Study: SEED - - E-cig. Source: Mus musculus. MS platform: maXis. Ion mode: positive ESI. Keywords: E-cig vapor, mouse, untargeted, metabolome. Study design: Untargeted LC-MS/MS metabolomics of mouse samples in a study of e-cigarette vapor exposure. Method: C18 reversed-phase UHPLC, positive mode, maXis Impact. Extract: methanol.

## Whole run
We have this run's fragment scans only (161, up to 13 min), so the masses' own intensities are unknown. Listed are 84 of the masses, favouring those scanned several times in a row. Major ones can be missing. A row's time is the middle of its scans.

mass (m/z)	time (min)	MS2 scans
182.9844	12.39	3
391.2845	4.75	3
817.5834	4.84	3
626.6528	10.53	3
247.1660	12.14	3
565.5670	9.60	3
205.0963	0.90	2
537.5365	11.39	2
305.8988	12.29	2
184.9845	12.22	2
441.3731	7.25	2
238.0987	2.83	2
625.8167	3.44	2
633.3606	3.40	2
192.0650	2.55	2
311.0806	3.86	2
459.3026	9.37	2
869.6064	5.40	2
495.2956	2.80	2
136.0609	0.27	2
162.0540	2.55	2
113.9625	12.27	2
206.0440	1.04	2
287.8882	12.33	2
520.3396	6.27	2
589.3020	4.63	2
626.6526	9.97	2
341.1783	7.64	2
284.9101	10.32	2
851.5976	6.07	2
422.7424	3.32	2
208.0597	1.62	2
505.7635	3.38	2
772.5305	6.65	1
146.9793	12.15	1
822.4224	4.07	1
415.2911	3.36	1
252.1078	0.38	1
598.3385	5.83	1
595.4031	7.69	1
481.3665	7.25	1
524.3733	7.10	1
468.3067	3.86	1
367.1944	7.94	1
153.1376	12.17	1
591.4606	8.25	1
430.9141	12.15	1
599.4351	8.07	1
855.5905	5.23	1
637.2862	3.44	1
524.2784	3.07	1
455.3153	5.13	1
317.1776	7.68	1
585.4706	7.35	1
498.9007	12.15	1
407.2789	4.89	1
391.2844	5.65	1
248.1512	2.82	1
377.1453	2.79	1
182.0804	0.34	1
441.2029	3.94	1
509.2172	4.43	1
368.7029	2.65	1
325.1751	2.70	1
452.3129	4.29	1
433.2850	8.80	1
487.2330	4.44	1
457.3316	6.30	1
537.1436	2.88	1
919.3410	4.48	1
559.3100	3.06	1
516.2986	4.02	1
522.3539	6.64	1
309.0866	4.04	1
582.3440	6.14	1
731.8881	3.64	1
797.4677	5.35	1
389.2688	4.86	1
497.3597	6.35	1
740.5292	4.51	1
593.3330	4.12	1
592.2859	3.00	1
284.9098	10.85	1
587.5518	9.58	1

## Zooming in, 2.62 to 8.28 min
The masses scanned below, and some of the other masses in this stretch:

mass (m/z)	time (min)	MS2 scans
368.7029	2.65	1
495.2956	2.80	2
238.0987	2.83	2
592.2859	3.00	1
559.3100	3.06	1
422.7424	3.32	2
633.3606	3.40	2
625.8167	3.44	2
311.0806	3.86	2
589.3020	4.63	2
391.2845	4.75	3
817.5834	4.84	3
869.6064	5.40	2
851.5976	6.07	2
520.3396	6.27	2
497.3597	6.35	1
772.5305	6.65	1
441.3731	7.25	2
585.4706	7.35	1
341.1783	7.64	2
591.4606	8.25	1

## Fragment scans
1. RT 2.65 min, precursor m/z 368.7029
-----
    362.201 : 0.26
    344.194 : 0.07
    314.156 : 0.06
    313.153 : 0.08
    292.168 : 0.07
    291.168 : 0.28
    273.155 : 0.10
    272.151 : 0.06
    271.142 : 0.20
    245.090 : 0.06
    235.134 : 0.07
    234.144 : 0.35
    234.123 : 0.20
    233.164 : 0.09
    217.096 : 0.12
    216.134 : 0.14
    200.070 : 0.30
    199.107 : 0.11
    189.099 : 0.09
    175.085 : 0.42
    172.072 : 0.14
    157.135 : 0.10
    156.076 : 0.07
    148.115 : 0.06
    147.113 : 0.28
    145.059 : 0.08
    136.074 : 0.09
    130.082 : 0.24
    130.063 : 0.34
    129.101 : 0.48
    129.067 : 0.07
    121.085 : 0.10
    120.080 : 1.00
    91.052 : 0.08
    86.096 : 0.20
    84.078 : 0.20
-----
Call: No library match. No confident formula. By mass alone: 145.059 C5H9N2O3+, 86.096 C5H12N+. Commonly read as 86.096 (leucine or isoleucine immonium), though other structures fit.

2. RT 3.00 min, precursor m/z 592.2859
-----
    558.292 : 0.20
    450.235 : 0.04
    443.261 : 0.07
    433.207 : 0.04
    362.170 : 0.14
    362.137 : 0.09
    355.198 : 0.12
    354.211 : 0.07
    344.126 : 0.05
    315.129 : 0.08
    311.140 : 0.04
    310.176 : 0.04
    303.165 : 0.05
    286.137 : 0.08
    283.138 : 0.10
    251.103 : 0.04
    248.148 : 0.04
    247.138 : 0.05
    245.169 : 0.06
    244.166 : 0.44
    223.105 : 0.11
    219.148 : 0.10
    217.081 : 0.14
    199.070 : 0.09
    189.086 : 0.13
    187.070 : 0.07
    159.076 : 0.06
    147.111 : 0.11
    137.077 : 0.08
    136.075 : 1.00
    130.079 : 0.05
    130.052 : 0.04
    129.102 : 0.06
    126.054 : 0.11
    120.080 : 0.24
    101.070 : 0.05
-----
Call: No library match. No confident formula. Mass differences fit H2S to 558.292. By mass alone: 147.111 C6H15N2O2+, 120.080 C8H10N+, 101.070 C4H9N2O+. Commonly read as 120.080 (phenylalanine immonium), though other structures fit.

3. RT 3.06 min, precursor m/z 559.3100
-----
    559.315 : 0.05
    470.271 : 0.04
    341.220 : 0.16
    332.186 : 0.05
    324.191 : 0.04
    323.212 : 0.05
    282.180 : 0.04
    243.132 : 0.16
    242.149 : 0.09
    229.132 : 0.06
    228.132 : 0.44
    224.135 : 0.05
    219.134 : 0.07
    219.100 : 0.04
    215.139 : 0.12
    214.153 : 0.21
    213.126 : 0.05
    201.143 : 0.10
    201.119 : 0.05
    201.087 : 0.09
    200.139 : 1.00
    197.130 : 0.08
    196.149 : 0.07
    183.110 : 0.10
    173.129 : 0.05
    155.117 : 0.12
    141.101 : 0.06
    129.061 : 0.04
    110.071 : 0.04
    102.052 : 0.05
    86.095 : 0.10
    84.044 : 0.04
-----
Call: Ion C24H43N6O9+, likely [M+H]+ of C24H42N6O9; structure open. Confidence 0.87.
Peaks:
- m/z 86.095 C5H12N+
- m/z 110.071 C5H8N3+
- m/z 141.101 C7H13N2O+
- m/z 155.117 C8H15N2O+
- m/z 173.129 C8H17N2O2+
- m/z 197.130 C15H17+
- m/z 200.139 C9H18N3O2+
- m/z 213.126 C15H17O+
- m/z 215.139 C10H19N2O3+
- m/z 224.135 C6H18N5O4+
- m/z 229.132 C14H17N2O+
- m/z 242.149 C11H20N3O3+
- m/z 282.180 C14H24N3O3+
- m/z 323.212 C21H27N2O+
- m/z 341.220 C21H29N2O2+

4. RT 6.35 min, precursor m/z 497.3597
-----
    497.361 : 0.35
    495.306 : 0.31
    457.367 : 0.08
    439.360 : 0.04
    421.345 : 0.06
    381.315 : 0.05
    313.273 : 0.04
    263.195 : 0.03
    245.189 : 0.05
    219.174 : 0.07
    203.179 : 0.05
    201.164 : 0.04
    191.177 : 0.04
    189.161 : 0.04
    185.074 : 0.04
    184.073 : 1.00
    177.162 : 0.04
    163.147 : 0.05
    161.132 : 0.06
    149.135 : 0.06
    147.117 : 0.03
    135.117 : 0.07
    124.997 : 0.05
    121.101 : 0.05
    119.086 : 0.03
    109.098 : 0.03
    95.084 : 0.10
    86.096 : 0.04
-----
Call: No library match. No confident formula. By mass alone: 161.132 C12H17+, 135.117 C10H15+, 121.101 C9H13+.

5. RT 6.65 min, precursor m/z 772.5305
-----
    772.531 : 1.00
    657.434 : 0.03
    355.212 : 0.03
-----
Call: Ion C39H71N7NaO7+, likely [M+Na]+ of C39H71N7O7; structure open. Another ion of the same compound would help confirm this. Confidence 0.82.

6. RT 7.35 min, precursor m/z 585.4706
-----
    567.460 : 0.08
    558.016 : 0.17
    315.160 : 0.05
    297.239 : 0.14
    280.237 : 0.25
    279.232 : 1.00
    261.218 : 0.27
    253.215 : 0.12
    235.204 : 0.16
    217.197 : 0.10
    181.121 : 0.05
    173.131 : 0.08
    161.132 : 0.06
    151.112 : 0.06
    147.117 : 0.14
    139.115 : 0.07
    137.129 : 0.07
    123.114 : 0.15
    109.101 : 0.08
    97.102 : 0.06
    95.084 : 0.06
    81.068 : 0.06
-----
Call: Best ion formula, uncertain: C34H65O7+.
Peaks:
- m/z 81.068 C6H9+
- m/z 95.084 C7H11+
- m/z 97.102 C7H13+
- m/z 109.101 C8H13+
- m/z 147.117 C11H15+
- m/z 151.112 C10H15O+
- m/z 161.132 C12H17+
- m/z 173.131 C13H17+
- m/z 181.121 C11H17O2+
- m/z 235.204 C16H27O+
- m/z 253.215 C16H29O2+
- m/z 261.218 C18H29O+
- m/z 279.232 C18H31O2+
- m/z 297.239 C18H33O3+
- m/z 567.460 C34H63O6+ loss of H2O

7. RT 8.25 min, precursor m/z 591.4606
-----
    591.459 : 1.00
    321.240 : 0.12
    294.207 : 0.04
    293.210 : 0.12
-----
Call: Best ion formula, uncertain: C34H64NaO6+. A better scan would help confirm this. Confidence 0.73.

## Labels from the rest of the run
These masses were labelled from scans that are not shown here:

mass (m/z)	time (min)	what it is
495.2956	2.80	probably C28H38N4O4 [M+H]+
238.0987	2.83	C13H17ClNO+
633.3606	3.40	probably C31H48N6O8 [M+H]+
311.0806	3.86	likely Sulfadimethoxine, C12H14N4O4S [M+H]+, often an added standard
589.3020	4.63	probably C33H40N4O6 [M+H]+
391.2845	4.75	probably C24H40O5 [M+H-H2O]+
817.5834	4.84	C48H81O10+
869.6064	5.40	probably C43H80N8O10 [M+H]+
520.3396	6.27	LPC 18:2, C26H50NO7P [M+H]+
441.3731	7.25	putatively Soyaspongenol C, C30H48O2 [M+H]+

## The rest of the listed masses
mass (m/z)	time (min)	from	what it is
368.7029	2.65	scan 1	no label
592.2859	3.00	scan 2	no label
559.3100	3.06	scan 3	probably C24H42N6O9 [M+H]+
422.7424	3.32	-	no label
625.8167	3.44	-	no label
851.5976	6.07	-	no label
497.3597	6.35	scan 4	no label
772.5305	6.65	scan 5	probably C39H71N7O7 [M+Na]+
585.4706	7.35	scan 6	tentatively C34H65O7+
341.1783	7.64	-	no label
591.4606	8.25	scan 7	tentatively C34H64NaO6+